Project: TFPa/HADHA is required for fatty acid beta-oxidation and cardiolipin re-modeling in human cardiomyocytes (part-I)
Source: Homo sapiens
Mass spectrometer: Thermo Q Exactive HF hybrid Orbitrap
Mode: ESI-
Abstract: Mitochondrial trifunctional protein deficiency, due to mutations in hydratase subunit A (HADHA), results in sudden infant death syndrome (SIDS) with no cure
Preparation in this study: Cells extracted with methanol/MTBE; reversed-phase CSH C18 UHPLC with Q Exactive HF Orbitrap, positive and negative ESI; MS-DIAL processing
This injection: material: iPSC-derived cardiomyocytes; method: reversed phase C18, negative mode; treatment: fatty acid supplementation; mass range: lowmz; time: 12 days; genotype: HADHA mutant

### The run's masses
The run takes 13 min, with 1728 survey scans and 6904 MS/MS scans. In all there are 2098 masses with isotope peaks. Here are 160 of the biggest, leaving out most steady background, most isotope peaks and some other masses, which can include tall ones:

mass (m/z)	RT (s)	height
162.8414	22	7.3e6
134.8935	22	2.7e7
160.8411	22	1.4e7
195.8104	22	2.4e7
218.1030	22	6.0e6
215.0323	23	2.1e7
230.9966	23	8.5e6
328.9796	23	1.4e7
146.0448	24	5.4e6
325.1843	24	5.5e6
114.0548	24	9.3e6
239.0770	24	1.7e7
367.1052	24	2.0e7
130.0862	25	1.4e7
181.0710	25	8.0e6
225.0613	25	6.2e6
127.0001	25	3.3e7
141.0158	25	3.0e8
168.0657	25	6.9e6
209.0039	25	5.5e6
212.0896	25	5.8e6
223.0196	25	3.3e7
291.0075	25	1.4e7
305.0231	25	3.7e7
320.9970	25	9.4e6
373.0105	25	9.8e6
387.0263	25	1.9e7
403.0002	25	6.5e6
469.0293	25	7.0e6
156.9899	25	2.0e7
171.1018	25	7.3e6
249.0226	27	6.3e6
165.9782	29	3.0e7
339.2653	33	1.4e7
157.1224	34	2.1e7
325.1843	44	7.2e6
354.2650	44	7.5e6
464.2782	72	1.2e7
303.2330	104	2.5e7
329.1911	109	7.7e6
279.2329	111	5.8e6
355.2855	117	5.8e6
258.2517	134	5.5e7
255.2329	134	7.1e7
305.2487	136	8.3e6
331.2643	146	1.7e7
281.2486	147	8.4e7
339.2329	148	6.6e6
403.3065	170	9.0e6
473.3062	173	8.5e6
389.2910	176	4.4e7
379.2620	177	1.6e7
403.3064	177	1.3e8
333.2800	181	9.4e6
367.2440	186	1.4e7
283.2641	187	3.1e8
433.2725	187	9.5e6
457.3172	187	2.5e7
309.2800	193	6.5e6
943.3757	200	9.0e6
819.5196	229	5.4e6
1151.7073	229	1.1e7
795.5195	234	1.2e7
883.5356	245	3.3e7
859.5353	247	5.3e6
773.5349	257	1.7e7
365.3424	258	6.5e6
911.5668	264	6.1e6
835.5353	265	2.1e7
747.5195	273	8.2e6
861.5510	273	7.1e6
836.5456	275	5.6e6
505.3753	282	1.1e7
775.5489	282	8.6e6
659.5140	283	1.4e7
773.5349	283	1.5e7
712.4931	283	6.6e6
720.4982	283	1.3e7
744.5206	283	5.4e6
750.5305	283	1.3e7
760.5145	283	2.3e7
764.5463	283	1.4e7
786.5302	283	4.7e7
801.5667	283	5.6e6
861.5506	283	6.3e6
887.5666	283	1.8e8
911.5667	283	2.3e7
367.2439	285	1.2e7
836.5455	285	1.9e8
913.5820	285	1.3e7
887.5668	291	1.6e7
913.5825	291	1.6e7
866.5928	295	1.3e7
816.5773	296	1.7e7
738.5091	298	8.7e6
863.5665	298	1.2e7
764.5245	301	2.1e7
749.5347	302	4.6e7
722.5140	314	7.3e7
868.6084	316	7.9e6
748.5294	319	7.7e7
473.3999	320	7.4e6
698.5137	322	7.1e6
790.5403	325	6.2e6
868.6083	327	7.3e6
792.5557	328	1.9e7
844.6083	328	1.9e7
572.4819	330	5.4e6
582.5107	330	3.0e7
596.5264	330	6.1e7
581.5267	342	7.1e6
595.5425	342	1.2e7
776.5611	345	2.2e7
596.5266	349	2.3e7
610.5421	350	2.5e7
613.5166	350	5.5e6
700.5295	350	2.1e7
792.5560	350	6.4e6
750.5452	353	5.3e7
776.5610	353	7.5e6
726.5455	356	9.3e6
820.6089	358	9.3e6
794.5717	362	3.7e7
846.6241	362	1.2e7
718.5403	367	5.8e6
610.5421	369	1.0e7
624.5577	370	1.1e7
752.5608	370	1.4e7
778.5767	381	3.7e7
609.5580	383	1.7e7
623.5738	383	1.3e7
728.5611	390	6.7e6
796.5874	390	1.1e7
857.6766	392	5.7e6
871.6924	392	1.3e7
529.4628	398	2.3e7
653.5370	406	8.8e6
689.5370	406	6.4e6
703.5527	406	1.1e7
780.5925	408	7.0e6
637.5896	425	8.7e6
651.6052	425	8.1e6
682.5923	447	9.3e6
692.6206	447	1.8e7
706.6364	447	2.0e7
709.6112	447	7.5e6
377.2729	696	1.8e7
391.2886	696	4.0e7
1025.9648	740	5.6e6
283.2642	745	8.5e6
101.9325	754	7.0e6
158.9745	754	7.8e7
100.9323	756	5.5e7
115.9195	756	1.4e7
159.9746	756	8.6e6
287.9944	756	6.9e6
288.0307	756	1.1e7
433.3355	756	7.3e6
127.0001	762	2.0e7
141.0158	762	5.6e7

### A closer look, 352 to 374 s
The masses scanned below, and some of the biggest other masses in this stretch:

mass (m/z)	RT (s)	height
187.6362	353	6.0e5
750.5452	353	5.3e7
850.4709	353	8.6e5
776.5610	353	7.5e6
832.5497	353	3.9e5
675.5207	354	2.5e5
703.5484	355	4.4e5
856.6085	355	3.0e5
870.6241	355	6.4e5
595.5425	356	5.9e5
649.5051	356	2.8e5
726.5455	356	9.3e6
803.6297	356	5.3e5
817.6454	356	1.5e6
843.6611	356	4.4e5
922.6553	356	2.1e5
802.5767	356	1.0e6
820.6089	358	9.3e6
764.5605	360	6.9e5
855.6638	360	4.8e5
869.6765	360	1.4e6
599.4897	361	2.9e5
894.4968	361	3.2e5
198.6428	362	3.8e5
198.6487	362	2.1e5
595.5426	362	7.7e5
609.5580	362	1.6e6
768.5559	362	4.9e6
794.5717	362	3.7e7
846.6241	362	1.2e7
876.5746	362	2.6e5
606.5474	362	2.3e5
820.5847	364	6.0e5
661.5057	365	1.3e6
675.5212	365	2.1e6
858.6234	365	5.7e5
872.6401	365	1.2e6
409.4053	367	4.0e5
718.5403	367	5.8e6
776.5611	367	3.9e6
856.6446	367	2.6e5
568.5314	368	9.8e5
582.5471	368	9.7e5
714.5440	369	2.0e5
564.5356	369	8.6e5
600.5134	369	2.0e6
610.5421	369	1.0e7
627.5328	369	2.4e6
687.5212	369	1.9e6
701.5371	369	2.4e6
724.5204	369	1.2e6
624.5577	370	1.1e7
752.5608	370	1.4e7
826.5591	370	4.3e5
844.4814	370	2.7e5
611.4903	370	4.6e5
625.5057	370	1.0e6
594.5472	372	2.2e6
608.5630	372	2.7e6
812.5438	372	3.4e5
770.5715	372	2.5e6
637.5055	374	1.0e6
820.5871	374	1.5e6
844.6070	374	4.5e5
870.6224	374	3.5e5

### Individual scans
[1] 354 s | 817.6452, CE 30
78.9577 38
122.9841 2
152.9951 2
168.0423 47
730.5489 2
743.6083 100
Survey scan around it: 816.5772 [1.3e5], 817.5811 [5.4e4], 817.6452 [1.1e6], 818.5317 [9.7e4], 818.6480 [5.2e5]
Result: Ion C45H90N2O8P-, likely [M+CH3COO]- of C43H87N2O6P; structure open. Likely class: Sphingolipids.
Fragment ions:
743.6083: C42H84N2O6P- loss of C3H6O2
168.0423: C4H11NO4P-

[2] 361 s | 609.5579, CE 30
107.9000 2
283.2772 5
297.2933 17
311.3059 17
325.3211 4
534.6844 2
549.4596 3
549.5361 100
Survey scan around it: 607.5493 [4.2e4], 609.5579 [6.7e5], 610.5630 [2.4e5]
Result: Ion formula C37H73N2O4-; adduct and structure open.
Fragment ions:
549.5361: C35H69N2O2- loss of C2H4O2
311.3059: C19H39N2O-

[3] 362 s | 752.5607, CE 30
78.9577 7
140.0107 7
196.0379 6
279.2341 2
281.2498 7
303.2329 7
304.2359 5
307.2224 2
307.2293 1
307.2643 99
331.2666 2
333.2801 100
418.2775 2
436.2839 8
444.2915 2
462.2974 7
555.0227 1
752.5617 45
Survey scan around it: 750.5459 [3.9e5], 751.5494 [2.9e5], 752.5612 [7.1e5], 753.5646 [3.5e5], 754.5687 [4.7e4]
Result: Ion C43H79NO7P-, likely [M-H]- of C43H80NO7P; structure open. Likely class: Glycerophospholipids.
Fragment ions:
752.5617: precursor
436.2839: C21H43NO6P-
333.2801: C22H37O2-
307.2643: C20H35O2-
303.2329: C20H31O2-
196.0379: C5H11NO5P-

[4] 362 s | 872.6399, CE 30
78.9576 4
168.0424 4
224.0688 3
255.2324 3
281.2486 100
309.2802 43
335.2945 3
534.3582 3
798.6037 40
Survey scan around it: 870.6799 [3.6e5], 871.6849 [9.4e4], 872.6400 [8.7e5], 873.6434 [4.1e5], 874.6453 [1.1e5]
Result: [M+CH3COO]- of PC 18:1_20:1, C46H88NO8P (rule-based lipid annotation).
Fragment ions:
798.6037: C45H85NO8P- loss of C3H6O2
309.2802: C20H37O2-
281.2486: C18H33O2-

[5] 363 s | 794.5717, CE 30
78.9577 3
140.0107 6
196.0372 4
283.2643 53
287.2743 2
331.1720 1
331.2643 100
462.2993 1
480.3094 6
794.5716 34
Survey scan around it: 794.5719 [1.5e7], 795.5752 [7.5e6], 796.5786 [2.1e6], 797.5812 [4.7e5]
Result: Level 3: PE 18:0_22:4 | C45H82NO8P | [M-H]-.
Fragment ions:
794.5716: precursor
480.3094: C23H47NO7P-
331.2643: C22H35O2-
283.2643: C18H35O2-

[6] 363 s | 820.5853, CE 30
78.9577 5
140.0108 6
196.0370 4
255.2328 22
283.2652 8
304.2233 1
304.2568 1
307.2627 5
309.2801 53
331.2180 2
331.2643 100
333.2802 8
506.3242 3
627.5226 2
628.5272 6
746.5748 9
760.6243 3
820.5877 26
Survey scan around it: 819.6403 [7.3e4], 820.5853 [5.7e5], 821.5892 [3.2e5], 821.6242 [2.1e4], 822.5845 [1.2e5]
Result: Fragments are those of a phosphatidylethanolamine. Mass fits PE 20:1_22:4, C47H84NO8P, as [M-H]-.
Fragment ions:
820.5877: precursor
333.2802: C22H37O2-
331.2643: C22H35O2-
309.2801: C20H37O2-
255.2328: C16H31O2-
140.0108: C2H7NO4P-

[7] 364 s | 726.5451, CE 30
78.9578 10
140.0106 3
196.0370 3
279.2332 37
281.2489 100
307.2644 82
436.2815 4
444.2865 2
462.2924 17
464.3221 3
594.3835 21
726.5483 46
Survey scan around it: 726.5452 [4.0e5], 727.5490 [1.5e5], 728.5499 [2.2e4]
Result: Ion C41H77NO7P-, likely [M-H]- of C41H78NO7P; structure open.
Fragment ions:
726.5483: precursor
307.2644: C20H35O2-
281.2489: C18H33O2-
279.2332: C18H31O2-

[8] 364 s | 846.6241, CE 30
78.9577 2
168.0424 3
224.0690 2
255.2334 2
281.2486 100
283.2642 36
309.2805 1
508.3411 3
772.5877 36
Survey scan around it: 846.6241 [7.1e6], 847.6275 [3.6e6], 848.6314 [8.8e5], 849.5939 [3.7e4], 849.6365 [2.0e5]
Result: Fragments are those of a phosphatidylcholine. Mass fits PC 18:0_18:1, C44H86NO8P, as [M+CH3COO]-. Double-bond positions are not determined.
Fragment ions:
772.5877: C43H83NO8P- loss of C3H6O2
283.2642: C18H35O2-
281.2486: C18H33O2-

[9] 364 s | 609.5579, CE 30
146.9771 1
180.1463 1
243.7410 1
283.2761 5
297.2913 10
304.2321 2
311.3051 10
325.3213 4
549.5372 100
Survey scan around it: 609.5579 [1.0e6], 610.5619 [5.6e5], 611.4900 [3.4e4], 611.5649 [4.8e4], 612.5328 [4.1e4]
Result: Ion formula C37H73N2O4-; adduct and structure open. Likely class: Fatty Acyls.
Fragment ions:
549.5372: C35H69N2O2- loss of C2H4O2
297.2913: C18H37N2O-
283.2761: C17H35N2O-

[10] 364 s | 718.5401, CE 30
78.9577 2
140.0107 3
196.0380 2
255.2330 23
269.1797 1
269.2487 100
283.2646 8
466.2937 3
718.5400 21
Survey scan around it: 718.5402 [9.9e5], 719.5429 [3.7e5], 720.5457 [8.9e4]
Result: PE 17:0_17:0, C39H78NO8P, [M-H]-; phosphatidylethanolamine by its class-specific fragments.
Fragment ions:
718.5400: precursor
283.2646: C18H35O2-
269.2487: C17H33O2-
255.2330: C16H31O2-

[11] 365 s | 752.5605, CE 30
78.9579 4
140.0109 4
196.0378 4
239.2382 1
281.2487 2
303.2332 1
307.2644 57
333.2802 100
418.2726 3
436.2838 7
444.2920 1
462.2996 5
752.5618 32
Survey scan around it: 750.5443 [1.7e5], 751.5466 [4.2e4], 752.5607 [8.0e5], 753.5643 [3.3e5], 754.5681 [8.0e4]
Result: Ion C43H79NO7P-, likely [M-H]- of C43H80NO7P; structure open. Likely class: Glycerophospholipids.
Fragment ions:
752.5618: precursor
462.2996: C23H45NO6P-
436.2838: C21H43NO6P-
333.2802: C22H37O2-
307.2644: C20H35O2-
140.0109: C2H7NO4P-

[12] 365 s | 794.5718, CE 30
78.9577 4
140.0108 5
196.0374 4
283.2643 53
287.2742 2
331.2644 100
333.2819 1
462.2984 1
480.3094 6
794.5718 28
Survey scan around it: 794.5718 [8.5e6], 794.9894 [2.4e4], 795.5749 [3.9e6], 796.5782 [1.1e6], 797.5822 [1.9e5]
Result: Level 3: PE 18:0_22:4 | C45H82NO8P | [M-H]-.
Fragment ions:
794.5718: precursor
480.3094: C23H47NO7P-
331.2644: C22H35O2-
283.2643: C18H35O2-
140.0108: C2H7NO4P-

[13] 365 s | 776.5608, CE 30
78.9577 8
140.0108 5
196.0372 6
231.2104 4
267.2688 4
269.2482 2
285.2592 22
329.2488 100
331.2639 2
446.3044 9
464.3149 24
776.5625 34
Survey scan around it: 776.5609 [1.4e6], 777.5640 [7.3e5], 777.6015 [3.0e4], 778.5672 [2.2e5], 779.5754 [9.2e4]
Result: Ion C45H79NO7P-, likely [M-H]- of C45H80NO7P; structure open. Likely class: Glycerophospholipids.
Fragment ions:
776.5625: precursor
464.3149: C23H47NO6P-
446.3044: C23H45NO5P-
329.2488: C22H33O2-
285.2592: C21H33-
196.0372: C5H11NO5P-
140.0108: C2H7NO4P-

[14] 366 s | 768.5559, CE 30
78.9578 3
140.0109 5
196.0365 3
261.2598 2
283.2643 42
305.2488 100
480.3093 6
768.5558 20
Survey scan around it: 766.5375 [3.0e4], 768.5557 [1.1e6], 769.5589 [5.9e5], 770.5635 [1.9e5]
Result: phosphatidylethanolamine; PE 18:0_20:3; C43H80NO8P; [M-H]-.
Fragment ions:
768.5558: precursor
480.3093: C23H47NO7P-
305.2488: C20H33O2-
283.2643: C18H35O2-
140.0109: C2H7NO4P-

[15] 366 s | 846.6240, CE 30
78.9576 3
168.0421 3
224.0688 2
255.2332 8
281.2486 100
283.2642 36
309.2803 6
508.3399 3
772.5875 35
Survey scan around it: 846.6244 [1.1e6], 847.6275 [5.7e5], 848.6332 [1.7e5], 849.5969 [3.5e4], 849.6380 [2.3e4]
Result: Level 3: PC 18:0_18:1 | C44H86NO8P | [M+CH3COO]-.
Fragment ions:
772.5875: C43H83NO8P- loss of C3H6O2
309.2803: C20H37O2-
283.2642: C18H35O2-
281.2486: C18H33O2-
255.2332: C16H31O2-

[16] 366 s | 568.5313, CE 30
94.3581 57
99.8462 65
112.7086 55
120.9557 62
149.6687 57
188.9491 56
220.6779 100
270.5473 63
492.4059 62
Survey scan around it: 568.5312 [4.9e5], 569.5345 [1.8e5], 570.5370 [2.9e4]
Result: Best ion formula, uncertain: C35H70NO4-. A better scan would help confirm this. Much of the strong signal is not assigned to this ion.

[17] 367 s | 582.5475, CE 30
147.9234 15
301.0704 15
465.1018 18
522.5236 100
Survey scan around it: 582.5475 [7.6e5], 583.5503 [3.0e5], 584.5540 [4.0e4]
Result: Ion formula C36H72NO4-; adduct and structure open.

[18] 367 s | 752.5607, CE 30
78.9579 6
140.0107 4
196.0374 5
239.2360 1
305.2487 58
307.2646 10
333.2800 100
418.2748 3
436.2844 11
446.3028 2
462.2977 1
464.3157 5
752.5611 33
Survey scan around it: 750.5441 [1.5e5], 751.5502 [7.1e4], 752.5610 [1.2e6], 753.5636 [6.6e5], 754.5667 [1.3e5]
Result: Ion C43H79NO7P-, likely [M-H]- of C43H80NO7P; structure open. Likely class: Glycerophospholipids.
Fragment ions:
752.5611: precursor
464.3157: C23H47NO6P-
436.2844: C21H43NO6P-
333.2800: C22H37O2-
307.2646: C20H35O2-
305.2487: C20H33O2-
196.0374: C5H11NO5P-

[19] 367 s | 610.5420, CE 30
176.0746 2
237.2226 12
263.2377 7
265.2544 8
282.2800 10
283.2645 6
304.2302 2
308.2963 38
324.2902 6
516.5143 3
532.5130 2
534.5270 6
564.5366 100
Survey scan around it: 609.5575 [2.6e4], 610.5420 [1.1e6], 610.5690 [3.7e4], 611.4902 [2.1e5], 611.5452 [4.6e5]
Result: Ion formula C37H72NO5-; adduct and structure open.
Fragment ions:
564.5366: C36H70NO3- loss of CH2O2
324.2902: C20H38NO2-
308.2963: C20H38NO-
283.2645: C18H35O2-
282.2800: C18H36NO-
265.2544: C18H33O-
263.2377: C18H31O-
237.2226: C16H29O-

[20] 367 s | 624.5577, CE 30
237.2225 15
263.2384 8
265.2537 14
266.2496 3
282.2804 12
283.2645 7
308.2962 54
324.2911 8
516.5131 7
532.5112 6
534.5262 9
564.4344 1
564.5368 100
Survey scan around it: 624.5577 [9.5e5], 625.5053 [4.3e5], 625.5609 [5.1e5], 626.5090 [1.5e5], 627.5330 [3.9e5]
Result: Comes out with scan 19, and the two masses fit one molecule, C36H71NO3, as [M+HCOO]- there and [M+CH3COO]- here. So this ion is probably C38H74NO5-.
Fragment ions:
564.5368: C36H70NO3- loss of C2H4O2
534.5262: C35H68NO2- loss of C3H6O3
532.5112: C35H66NO2- loss of C3H8O3
324.2911: C20H38NO2-
308.2962: C20H38NO-
283.2645: C18H35O2-
282.2804: C18H36NO-
265.2537: C18H33O-
263.2384: C18H31O-
237.2225: C16H29O-

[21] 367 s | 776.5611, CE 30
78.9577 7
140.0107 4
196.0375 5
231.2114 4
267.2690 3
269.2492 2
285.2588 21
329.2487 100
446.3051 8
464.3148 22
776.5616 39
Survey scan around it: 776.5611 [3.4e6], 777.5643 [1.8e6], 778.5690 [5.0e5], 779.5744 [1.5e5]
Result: Ion C45H79NO7P-, likely [M-H]- of C45H80NO7P; structure open.
Fragment ions:
776.5616: precursor
464.3148: C23H47NO6P-
446.3051: C23H45NO5P-
329.2487: C22H33O2-
285.2588: C21H33-
231.2114: C17H27-
196.0375: C5H11NO5P-

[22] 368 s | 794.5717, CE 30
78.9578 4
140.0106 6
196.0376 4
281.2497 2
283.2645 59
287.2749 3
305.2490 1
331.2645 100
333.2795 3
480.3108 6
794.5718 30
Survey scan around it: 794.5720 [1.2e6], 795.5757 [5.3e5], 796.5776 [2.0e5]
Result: The fragments point to phosphatidylethanolamine: PE 18:0_22:4, C45H82NO8P, [M-H]-.
Fragment ions:
794.5718: precursor
480.3108: C23H47NO7P-
331.2645: C22H35O2-
283.2645: C18H35O2-

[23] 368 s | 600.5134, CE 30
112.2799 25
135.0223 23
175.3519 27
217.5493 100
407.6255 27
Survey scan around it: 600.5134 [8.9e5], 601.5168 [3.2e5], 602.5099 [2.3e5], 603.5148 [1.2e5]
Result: Comes out with scan 20, and the two masses fit one molecule, C36H71NO3, as [M+CH3COO]- there and [M+Cl]- here. That would make the ion C36H71ClNO3-.

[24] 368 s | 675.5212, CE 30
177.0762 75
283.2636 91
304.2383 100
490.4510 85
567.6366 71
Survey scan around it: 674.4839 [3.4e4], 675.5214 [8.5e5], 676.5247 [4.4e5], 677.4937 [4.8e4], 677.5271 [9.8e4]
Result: Best ion formula, uncertain: C41H71O7-.

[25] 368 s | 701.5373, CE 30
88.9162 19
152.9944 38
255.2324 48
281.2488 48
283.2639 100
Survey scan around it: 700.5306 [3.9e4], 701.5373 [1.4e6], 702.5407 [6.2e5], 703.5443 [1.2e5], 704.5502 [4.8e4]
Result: Best ion formula, uncertain: C43H73O7-. A better scan would help confirm this.
Fragment ions:
283.2639: C18H35O2-
281.2488: C18H33O2-
255.2324: C16H31O2-

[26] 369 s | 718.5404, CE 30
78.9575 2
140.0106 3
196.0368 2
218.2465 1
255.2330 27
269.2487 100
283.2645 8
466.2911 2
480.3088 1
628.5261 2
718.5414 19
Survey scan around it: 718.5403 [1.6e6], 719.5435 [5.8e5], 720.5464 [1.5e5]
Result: Lipid: PE 17:0_17:0 (C39H78NO8P, [M-H]-). Branching and the place of the chain on the backbone are not determined.
Fragment ions:
718.5414: precursor
283.2645: C18H35O2-
269.2487: C17H33O2-
255.2330: C16H31O2-

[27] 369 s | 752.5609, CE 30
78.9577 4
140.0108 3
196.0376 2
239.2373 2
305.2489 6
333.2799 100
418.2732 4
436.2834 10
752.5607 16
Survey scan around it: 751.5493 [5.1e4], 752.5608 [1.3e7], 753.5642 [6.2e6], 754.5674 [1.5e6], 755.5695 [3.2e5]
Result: Ion C43H79NO7P-, likely [M-H]- of C43H80NO7P; structure open.
Fragment ions:
752.5607: precursor
436.2834: C21H43NO6P-
418.2732: C21H41NO5P-
333.2799: C22H37O2-
305.2489: C20H33O2-

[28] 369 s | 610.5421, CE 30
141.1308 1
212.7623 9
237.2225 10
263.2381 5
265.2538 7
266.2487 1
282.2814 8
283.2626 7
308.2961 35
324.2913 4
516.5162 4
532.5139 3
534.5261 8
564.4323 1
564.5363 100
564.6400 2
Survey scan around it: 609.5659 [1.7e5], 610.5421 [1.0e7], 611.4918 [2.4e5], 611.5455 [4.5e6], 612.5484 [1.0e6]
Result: Appears at about the same time as scan 20, and together they fit one molecule, C36H71NO3, as [M+CH3COO]- there and [M+HCOO]- here. The ion is then C37H72NO5-.
Fragment ions:
564.5363: C36H70NO3- loss of CH2O2
534.5261: C35H68NO2- loss of C2H4O3
324.2913: C20H38NO2-
308.2961: C20H38NO-
265.2538: C18H33O-
263.2381: C18H31O-
237.2225: C16H29O-

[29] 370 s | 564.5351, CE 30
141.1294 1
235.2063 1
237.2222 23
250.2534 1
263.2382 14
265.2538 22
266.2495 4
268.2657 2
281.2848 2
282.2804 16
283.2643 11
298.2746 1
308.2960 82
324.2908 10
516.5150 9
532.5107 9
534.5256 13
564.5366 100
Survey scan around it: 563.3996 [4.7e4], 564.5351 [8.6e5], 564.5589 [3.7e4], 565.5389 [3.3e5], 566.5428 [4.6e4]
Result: Elutes with scan 20, and together they fit one molecule, C36H71NO3, as [M+CH3COO]- there and [M-H]- here. C36H71NO3, seen as [M-H]-: Cer 36:1;O2.
Fragment ions:
564.5366: precursor
534.5256: C35H68NO2- loss of CH2O
532.5107: C35H66NO2- loss of CH4O
324.2908: C20H38NO2-
308.2960: C20H38NO-
283.2643: C18H35O2-
282.2804: C18H36NO-
265.2538: C18H33O-
263.2382: C18H31O-
237.2222: C16H29O-

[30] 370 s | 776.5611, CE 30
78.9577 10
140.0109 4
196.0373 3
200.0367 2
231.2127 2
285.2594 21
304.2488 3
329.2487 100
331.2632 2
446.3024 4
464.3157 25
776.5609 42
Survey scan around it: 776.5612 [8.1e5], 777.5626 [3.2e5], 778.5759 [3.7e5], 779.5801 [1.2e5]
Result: Ion C45H79NO7P-, likely [M-H]- of C45H80NO7P; structure open.
Fragment ions:
776.5609: precursor
464.3157: C23H47NO6P-
329.2487: C22H33O2-
285.2594: C21H33-
140.0109: C2H7NO4P-

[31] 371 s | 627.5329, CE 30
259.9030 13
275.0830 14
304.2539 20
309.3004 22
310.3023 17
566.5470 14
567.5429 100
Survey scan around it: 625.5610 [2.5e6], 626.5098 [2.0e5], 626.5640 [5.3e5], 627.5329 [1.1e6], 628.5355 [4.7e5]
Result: Elutes with scan 29, and the two masses fit one molecule, C36H71NO3, as [M-H]- there and [M+NO3]- here. From this scan alone: Likely inorganic or metal-containing ion.

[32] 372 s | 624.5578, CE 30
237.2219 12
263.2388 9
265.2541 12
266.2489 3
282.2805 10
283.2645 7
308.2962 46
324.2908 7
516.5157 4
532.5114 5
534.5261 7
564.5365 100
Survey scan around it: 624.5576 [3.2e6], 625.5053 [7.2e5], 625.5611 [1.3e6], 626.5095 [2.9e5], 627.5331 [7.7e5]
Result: Elutes with scan 29, and the two masses fit one molecule, C36H71NO3, as [M-H]- there and [M+CH3COO]- here. The ion is then C38H74NO5-.
Fragment ions:
564.5365: C36H70NO3- loss of C2H4O2
534.5261: C35H68NO2- loss of C3H6O3
324.2908: C20H38NO2-
308.2962: C20H38NO-
283.2645: C18H35O2-
282.2805: C18H36NO-
265.2541: C18H33O-
263.2388: C18H31O-
237.2219: C16H29O-

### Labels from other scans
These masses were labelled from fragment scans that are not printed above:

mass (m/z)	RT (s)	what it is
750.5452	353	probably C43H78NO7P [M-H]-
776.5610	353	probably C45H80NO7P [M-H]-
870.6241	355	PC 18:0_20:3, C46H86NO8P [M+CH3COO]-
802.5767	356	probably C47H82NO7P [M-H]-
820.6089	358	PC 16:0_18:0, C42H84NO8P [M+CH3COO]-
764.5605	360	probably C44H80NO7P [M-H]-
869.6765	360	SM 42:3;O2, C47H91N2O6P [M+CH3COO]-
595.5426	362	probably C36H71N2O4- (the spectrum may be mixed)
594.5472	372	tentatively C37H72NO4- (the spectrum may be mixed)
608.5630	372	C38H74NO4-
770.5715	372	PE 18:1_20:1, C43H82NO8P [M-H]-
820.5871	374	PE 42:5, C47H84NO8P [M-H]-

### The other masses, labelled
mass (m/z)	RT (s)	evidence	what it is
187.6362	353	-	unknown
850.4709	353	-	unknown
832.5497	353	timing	probably [M-H+CH3COONa]- of the molecule that gives 750.5452 (C43H78NO7P)
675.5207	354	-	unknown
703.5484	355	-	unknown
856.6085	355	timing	probably [M+HCOO]- of the molecule that gives 870.6241 (PC 18:0_20:3)
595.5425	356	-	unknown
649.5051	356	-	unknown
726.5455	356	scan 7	probably C41H78NO7P [M-H]-
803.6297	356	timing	probably [M+HCOO]- of the molecule that gives 817.6454 (C43H87N2O6P)
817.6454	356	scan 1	probably C43H87N2O6P [M+CH3COO]-
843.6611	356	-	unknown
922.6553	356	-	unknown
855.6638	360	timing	probably [M+HCOO]- of the molecule that gives 869.6765 (SM 42:3;O2)
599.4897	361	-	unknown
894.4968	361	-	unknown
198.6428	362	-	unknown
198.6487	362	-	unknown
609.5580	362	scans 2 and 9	C37H73N2O4-
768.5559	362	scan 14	PE 18:0_20:3, C43H80NO8P [M-H]-
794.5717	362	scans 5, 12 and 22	PE 18:0_22:4, C45H82NO8P [M-H]-
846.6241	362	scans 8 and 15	PC 18:0_18:1, C44H86NO8P [M+CH3COO]-
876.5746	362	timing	probably [M-H+CH3COONa]- of the molecule that gives 794.5717 (PE 18:0_22:4)
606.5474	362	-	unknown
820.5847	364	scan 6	PE 20:1_22:4, C47H84NO8P [M-H]-
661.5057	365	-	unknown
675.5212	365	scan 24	tentatively C41H71O7-
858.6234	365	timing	probably [M+HCOO]- of the molecule that gives 872.6401 (PC 18:1_20:1)
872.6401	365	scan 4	PC 18:1_20:1, C46H88NO8P [M+CH3COO]-
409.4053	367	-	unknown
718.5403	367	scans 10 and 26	PE 17:0_17:0, C39H78NO8P [M-H]-
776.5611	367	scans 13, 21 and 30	probably C45H80NO7P [M-H]-
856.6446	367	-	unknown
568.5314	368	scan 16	tentatively C35H70NO4- (the spectrum may be mixed)
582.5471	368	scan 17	probably C36H72NO4-
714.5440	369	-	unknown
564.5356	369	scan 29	putatively Cer 36:1;O2, C36H71NO3 [M-H]-
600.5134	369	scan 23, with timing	probably [M+Cl]- of the molecule that gives 564.5356 (putatively Cer 36:1;O2)
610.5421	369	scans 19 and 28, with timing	probably [M+HCOO]- of the molecule that gives 564.5356 (putatively Cer 36:1;O2)
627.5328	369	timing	probably [M+NO3]- of the molecule that gives 564.5356 (putatively Cer 36:1;O2)
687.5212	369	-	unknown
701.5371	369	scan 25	tentatively C43H73O7-
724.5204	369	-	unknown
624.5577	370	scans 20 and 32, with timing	probably [M+CH3COO]- of the molecule that gives 564.5356 (putatively Cer 36:1;O2)
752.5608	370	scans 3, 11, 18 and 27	probably C43H80NO7P [M-H]-
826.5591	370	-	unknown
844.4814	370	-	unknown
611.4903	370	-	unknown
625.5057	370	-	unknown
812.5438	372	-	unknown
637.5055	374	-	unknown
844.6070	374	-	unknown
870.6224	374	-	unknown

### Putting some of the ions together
- At 353 s, 2 masses probably come from one molecule, C43H78NO7P: 750.5452 [M-H]- and 832.5497 [M-H+CH3COONa]-.
- At 355 s, 2 masses probably come from one molecule, PC 18:0_20:3 (C46H86NO8P): 870.6241 [M+CH3COO]- and 856.6085 [M+HCOO]-.
- At 356 s, 2 masses probably come from one molecule, C43H87N2O6P: 817.6454 [M+CH3COO]- and 803.6297 [M+HCOO]-.
- At 360 s, 2 masses probably come from one molecule, SM 42:3;O2 (C47H91N2O6P): 869.6765 [M+CH3COO]- and 855.6638 [M+HCOO]-.
- At 362 s, 2 masses probably come from one molecule, PE 18:0_22:4 (C45H82NO8P): 794.5717 [M-H]- and 876.5746 [M-H+CH3COONa]-.
- At 365 s, 2 masses probably come from one molecule, PC 18:1_20:1 (C46H88NO8P): 872.6401 [M+CH3COO]- and 858.6234 [M+HCOO]-.
- At 369 s, 5 masses probably come from one molecule, putatively Cer 36:1;O2 (C36H71NO3): 564.5356 [M-H]-, 610.5421 [M+HCOO]-, 624.5577 [M+CH3COO]-, 600.5134 [M+Cl]- and 627.5328 [M+NO3]-.